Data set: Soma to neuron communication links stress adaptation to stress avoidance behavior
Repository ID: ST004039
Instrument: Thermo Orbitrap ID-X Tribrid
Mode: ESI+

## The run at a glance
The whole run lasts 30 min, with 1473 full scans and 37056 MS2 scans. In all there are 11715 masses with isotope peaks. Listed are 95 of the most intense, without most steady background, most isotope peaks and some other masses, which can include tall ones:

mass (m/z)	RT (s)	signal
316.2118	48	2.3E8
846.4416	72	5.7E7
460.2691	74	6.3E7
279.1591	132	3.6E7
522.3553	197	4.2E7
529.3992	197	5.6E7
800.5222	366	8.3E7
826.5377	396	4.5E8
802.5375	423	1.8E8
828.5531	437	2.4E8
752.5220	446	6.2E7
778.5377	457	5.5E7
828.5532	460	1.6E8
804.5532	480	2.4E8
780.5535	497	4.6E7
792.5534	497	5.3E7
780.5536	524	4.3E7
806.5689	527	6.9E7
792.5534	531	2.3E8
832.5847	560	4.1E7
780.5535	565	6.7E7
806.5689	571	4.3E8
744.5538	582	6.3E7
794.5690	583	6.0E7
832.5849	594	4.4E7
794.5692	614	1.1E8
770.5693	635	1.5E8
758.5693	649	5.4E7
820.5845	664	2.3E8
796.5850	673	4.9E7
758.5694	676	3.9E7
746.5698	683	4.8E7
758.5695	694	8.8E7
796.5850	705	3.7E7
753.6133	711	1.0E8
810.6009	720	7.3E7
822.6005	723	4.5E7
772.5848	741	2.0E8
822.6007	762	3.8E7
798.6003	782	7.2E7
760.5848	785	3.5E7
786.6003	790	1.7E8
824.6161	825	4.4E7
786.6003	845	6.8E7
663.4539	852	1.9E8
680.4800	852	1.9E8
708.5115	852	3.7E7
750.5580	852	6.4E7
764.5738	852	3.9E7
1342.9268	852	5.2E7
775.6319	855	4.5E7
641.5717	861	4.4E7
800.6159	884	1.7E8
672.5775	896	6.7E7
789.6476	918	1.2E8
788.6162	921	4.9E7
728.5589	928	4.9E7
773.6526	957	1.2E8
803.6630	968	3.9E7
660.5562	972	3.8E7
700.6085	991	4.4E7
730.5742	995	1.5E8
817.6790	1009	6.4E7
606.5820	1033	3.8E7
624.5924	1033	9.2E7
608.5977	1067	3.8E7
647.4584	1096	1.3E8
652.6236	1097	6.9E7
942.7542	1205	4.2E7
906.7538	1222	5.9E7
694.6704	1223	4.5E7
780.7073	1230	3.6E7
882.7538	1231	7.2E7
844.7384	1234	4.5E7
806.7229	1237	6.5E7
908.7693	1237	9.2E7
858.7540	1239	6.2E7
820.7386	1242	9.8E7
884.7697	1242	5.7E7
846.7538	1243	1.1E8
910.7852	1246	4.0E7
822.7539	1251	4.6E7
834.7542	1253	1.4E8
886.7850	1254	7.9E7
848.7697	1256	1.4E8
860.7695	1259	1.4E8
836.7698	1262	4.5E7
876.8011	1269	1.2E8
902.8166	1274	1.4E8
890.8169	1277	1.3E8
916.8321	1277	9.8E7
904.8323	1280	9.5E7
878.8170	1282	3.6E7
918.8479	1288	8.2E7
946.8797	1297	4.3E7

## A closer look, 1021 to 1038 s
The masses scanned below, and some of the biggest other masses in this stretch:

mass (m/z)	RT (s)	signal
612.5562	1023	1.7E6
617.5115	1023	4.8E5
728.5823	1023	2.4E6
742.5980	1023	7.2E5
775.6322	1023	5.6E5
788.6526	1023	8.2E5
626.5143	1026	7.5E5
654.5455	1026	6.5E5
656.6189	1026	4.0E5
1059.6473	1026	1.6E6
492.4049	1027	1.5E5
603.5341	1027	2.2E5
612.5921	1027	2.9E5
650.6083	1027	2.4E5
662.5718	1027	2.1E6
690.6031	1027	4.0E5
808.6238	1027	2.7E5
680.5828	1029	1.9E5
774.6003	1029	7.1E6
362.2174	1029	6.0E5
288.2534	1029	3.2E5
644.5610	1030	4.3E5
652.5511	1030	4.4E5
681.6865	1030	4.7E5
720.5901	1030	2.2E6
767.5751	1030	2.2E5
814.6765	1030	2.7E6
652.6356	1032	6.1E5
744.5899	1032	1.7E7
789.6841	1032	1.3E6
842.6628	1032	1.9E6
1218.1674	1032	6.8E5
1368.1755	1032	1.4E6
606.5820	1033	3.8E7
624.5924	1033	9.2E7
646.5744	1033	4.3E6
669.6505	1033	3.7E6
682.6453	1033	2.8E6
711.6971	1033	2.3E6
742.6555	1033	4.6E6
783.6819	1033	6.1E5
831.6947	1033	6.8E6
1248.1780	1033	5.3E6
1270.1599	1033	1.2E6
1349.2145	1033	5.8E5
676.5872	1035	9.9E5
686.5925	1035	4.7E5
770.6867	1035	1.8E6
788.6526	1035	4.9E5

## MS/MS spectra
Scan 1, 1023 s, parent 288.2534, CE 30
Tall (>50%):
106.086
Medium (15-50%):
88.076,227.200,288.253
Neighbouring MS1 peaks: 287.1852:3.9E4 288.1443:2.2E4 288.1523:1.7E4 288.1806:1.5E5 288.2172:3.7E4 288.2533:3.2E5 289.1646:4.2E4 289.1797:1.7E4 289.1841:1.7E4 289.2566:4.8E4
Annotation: [M+H]+ of C16H33NO3: Lauryl diethanolamide, CCCCCCCCCCCC(=O)N(CCO)CCO, or an isomer much like it. Class: Fatty Acyls.
Chance of each structure for C16H33NO3 [M+H]+:
- Lauryl diethanolamide, CCCCCCCCCCCC(=O)N(CCO)CCO 0.16
- none of these 0.84
Peak assignments:
- 288.253 C16H34NO3+ precursor
- 227.200 C14H27O2+
- 106.086 C4H12NO2+
- 88.076 C4H10NO+

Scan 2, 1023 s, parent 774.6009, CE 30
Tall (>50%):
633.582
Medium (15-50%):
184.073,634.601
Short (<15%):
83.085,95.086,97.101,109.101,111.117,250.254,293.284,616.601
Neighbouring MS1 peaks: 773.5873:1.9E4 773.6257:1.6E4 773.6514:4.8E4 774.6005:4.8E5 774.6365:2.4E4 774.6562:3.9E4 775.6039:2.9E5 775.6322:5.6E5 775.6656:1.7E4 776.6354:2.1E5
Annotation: Composition C43H85NO8P+; not identified further. Class: Glycerophospholipids.
Peak assignments:
- 633.582 C41H77O4+
- 616.601 C41H78NO2+
- 293.284 C20H37O+
- 184.073 C5H15NO4P+
- 111.117 C8H15+
- 109.101 C8H13+
- 97.101 C7H13+
- 95.086 C7H11+
- 83.085 C6H11+

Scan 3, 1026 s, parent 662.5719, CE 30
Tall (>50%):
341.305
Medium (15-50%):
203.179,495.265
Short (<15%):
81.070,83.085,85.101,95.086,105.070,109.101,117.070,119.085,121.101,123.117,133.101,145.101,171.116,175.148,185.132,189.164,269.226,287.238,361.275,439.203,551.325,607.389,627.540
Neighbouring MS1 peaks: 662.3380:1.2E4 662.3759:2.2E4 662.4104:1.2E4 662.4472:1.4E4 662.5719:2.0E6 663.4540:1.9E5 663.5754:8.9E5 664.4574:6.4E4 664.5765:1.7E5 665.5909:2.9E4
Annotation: Tentative composition C41H76NO5+.
Peak assignments:
- 341.305 C21H41O3+
- 269.226 C20H29+
- 203.179 C15H23+
- 189.164 C14H21+
- 185.132 C14H17+
- 175.148 C13H19+
- 171.116 C13H15+
- 145.101 C11H13+
- 133.101 C10H13+
- 123.117 C9H15+
- 121.101 C9H13+
- 119.085 C9H11+
- 117.070 C9H9+
- 109.101 C8H13+
- 105.070 C8H9+
- 95.086 C7H11+
- 85.101 C6H13+
- 83.085 C6H11+
- 81.070 C6H9+

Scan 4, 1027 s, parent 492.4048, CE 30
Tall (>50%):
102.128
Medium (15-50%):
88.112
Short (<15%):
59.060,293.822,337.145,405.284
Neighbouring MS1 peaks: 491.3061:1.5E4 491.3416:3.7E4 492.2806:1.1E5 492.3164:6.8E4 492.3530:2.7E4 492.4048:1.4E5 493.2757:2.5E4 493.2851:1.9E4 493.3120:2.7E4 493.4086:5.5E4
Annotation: Tentative composition C30H54NO4+. The spectrum may be mixed.
Peak assignments:
- 102.128 C6H16N+
- 88.112 C5H14N+

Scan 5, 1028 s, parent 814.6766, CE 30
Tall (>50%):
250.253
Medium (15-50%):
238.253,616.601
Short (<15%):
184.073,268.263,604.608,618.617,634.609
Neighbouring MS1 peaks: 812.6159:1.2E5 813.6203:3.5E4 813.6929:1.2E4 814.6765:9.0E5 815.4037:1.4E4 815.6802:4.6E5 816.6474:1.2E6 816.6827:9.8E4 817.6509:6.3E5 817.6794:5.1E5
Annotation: Lipid HexCer 41:1;O3 (C47H91NO9, [M+H]+); chains and positions are not fixed.
Peak assignments:
- 618.617 C41H80NO2+
- 616.601 C41H78NO2+
- 268.263 C17H34NO+
- 250.253 C17H32N+
- 238.253 C16H32N+

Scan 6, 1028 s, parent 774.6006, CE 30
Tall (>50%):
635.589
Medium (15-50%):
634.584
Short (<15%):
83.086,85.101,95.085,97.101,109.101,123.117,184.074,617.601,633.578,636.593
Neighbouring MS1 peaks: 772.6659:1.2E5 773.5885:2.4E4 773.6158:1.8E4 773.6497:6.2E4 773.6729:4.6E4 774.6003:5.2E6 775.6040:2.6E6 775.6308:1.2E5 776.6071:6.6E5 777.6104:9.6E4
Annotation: Composition C43H85NO8P+; not identified further. Class: Glycerophospholipids.
Peak assignments:
- 123.117 C9H15+
- 109.101 C8H13+
- 97.101 C7H13+
- 95.085 C7H11+
- 85.101 C6H13+
- 83.086 C6H11+

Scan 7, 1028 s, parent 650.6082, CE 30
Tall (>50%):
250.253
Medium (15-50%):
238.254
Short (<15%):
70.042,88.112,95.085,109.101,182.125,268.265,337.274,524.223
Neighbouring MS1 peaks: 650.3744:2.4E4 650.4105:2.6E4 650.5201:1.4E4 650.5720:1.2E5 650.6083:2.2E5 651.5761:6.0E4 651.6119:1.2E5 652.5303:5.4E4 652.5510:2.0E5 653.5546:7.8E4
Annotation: Likely formula C41H79NO4 ([M+H]+, ion C41H80NO4+).
Peak assignments:
- 337.274 C21H37O3+
- 250.253 C17H32N+
- 109.101 C8H13+
- 95.085 C7H11+
- 88.112 C5H14N+

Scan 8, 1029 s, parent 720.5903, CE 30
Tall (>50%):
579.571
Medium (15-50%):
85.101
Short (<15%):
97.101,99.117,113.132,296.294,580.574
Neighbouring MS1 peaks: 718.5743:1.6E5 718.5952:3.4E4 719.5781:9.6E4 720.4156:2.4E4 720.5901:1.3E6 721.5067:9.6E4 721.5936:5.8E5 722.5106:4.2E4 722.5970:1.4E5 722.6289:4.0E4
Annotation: Lipid PE O-35:0 (C40H82NO7P, [M+H]+); chains and positions are not fixed.
Peak assignments:
- 579.571 C38H75O3+
- 296.294 C19H38NO+
- 113.132 C8H17+
- 99.117 C7H15+
- 97.101 C7H13+
- 85.101 C6H13+

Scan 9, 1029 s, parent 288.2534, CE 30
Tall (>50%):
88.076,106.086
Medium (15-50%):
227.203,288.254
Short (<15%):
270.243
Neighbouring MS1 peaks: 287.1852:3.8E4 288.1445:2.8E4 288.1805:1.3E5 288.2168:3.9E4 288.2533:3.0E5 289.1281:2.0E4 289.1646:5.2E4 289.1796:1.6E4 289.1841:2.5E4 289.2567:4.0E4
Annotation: [M+H]+ of C16H33NO3: Lauryl diethanolamide, CCCCCCCCCCCC(=O)N(CCO)CCO, or an isomer much like it. Class: Fatty Acyls.
Chance of each structure for C16H33NO3 [M+H]+:
- Lauryl diethanolamide, CCCCCCCCCCCC(=O)N(CCO)CCO 0.16
- none of these 0.84
Peak assignments:
- 288.254 C16H34NO3+ precursor
- 270.243 C16H32NO2+
- 106.086 C4H12NO2+
- 88.076 C4H10NO+

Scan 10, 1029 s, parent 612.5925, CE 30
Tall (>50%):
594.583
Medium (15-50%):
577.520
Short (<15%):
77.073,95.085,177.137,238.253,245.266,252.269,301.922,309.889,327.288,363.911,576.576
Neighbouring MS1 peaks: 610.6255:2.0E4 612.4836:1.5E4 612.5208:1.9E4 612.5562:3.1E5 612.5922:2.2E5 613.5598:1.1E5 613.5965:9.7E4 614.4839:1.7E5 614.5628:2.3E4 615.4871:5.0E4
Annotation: Tentative composition C38H78NO4+. This scan alone may not settle the call. The spectrum may be mixed.
Peak assignments:
- 594.583 C38H76NO3+
- 252.269 C17H34N+
- 238.253 C16H32N+
- 95.085 C7H11+

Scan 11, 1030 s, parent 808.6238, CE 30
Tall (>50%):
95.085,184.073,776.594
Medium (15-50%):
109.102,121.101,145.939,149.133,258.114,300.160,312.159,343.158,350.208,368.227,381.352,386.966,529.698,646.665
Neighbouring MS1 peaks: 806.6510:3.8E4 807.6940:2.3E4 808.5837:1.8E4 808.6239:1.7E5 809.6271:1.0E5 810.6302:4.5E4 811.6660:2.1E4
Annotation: Formula only (level 4): ion C47H87NO7P+; adduct uncertain.
Peak assignments:
- 776.594 C46H83NO6P+
- 350.208 C16H33NO5P+
- 312.159 C19H22NO3+
- 184.073 C5H15NO4P+
- 149.133 C11H17+
- 121.101 C9H13+
- 109.102 C8H13+
- 95.085 C7H11+

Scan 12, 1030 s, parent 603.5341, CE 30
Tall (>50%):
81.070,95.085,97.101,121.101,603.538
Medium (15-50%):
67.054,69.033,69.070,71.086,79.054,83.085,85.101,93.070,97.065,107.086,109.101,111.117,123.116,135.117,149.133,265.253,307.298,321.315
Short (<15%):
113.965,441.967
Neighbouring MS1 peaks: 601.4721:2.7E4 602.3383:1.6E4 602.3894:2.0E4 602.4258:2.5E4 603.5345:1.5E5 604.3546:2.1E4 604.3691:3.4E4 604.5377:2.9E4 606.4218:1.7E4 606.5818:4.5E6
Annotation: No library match. Ranked ion formulas (unconfirmed): C39H71O4+ 0.79. If right, neutral C39H70O4, [M+H]+. Assuming C39H71O4+: fragments: 321.315 C22H41O+, 265.253 C18H33O+, 149.133 C11H17+, 135.117 C10H15+, 123.116 C9H15+, 121.101 C9H13+, 111.117 C8H15+, 109.101 C8H13+, 107.086 C8H11+, 97.101 C7H13+, 97.065 C6H9O+, 95.085 C7H11+, 93.070 C7H9+, 85.101 C6H13+, 83.085 C6H11+, 81.070 C6H9+, 79.054 C6H7+, 71.086 C5H11+, 69.070 C5H9+, 69.033 C4H5O+, 67.054 C5H7+.

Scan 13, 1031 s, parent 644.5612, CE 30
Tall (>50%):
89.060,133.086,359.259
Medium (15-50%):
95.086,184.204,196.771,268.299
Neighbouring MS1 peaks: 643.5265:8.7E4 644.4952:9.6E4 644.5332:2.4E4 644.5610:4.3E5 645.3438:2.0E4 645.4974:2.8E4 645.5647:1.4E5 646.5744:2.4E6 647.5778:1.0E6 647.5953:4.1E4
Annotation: Tentative composition C41H74NO4+.
Peak assignments:
- 268.299 C18H38N+
- 95.086 C7H11+

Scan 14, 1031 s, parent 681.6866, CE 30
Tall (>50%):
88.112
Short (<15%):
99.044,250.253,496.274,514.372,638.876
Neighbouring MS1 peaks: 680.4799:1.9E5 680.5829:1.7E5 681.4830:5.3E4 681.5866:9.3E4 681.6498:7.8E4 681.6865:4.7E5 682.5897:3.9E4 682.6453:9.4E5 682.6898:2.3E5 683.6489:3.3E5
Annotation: Tentatively the lipid Cer 43:1;O2 (C43H85NO3, [M+NH4]+). This scan alone may not settle the call.
Peak assignments:
- 250.253 C17H32N+
- 99.044 C5H7O2+
- 88.112 C5H14N+

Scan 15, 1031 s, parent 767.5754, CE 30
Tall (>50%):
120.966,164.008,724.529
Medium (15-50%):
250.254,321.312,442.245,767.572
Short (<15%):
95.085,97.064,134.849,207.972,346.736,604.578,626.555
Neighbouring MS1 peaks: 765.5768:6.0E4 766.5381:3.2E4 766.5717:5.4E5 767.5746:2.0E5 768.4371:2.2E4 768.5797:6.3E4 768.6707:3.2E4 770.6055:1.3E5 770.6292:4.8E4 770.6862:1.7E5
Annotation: Tentative composition C42H82NNaO7P+. What was isolated is the M+1 isotope of that ion.

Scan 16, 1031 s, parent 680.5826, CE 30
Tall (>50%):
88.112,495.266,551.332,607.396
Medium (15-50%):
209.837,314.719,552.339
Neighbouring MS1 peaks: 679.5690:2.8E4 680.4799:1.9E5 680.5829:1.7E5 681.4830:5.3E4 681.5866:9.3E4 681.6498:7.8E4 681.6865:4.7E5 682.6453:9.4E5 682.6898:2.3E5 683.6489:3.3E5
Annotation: Tentative composition C41H78NO6+. This ion alone may not settle the call. Some main peaks are unassigned, so the spectrum may be mixed. The spectrum may be mixed.

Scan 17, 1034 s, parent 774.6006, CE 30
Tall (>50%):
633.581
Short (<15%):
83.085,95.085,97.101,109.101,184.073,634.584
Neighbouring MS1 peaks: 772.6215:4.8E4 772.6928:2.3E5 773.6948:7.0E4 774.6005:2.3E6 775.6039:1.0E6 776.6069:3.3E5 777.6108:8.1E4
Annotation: Composition C43H85NO8P+; not identified further. Class: Glycerophospholipids.
Peak assignments:
- 633.581 C41H77O4+
- 184.073 C5H15NO4P+
- 109.101 C8H13+
- 97.101 C7H13+
- 95.085 C7H11+
- 83.085 C6H11+

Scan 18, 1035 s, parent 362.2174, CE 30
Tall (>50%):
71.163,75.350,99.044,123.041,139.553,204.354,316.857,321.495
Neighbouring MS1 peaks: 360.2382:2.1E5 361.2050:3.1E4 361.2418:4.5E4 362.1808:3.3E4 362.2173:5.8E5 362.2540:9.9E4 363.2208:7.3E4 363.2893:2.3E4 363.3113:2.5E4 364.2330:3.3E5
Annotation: Tentative composition C17H32NO7+. This scan alone may not settle the call. Some main peaks are unassigned, so the spectrum may be mixed.

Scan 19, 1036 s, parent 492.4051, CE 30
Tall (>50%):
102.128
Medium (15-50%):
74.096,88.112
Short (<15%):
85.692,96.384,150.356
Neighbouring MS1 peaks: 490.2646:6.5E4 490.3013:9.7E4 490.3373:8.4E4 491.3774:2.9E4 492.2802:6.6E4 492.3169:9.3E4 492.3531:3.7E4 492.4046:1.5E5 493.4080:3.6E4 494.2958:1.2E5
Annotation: Tentative composition C30H54NO4+. The spectrum may be mixed.

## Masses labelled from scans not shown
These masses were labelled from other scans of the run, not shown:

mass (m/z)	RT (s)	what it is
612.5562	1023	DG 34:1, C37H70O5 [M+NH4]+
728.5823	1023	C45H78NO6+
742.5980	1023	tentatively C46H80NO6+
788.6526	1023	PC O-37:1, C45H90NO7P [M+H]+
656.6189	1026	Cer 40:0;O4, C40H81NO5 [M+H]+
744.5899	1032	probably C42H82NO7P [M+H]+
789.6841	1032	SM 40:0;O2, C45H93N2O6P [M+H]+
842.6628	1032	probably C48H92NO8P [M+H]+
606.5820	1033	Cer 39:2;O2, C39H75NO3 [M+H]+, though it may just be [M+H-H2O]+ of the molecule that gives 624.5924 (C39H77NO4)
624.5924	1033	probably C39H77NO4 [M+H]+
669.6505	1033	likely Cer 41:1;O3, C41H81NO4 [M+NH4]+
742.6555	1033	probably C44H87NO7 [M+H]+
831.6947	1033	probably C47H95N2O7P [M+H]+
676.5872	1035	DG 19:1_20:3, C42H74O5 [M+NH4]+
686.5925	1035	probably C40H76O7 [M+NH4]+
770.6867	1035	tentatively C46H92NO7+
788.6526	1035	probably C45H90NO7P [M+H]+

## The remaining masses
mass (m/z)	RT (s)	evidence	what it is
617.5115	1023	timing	probably [M+Na]+ of the molecule that gives 612.5562 (DG 34:1)
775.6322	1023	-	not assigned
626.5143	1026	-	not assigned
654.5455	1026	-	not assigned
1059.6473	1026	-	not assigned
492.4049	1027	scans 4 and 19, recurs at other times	tentatively C30H54NO4+ (the spectrum may be mixed) (perhaps background, or a peak's tail)
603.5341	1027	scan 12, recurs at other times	not assigned (perhaps background, or a peak's tail)
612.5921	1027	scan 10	tentatively C38H78NO4+ (the spectrum may be mixed)
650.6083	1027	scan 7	probably C41H79NO4 [M+H]+
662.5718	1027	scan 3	tentatively C41H76NO5+
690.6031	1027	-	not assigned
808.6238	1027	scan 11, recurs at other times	C47H87NO7P+ (perhaps background, or a peak's tail)
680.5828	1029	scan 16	tentatively C41H78NO6+ (the spectrum may be mixed)
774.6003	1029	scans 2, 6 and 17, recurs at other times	C43H85NO8P+ (perhaps background, or a peak's tail)
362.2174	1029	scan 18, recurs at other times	tentatively C17H32NO7+ (the spectrum may be mixed) (perhaps background, or a peak's tail)
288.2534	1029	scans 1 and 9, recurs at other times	Lauryl diethanolamide or an isomer, C16H33NO3 [M+H]+, usually a lab contaminant (perhaps background, or a peak's tail)
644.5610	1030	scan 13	tentatively C41H74NO4+
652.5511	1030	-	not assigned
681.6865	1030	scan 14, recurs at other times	tentatively Cer 43:1;O2, C43H85NO3 [M+NH4]+ (perhaps background, or a peak's tail)
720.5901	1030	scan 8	PE O-35:0, C40H82NO7P [M+H]+
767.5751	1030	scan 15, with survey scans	probably an isotope peak of 766.5717
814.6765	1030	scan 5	HexCer 41:1;O3, C47H91NO9 [M+H]+
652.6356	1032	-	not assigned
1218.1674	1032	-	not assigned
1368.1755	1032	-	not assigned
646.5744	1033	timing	probably [M+Na]+ of the molecule that gives 624.5924 (C39H77NO4)
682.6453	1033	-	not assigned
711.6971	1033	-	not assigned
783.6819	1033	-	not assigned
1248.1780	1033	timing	probably [2M+H]+ of the molecule that gives 624.5924 (C39H77NO4)
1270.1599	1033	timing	probably [2M+Na]+ of the molecule that gives 624.5924 (C39H77NO4)
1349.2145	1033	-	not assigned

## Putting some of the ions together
- At 1023 s, 2 masses probably come from one molecule, DG 34:1 (C37H70O5): 612.5562 [M+NH4]+ and 617.5115 [M+Na]+.
- At 1033 s, 4 masses probably come from one molecule, C39H77NO4: 624.5924 [M+H]+, 646.5744 [M+Na]+, 1248.1780 [2M+H]+ and 1270.1599 [2M+Na]+.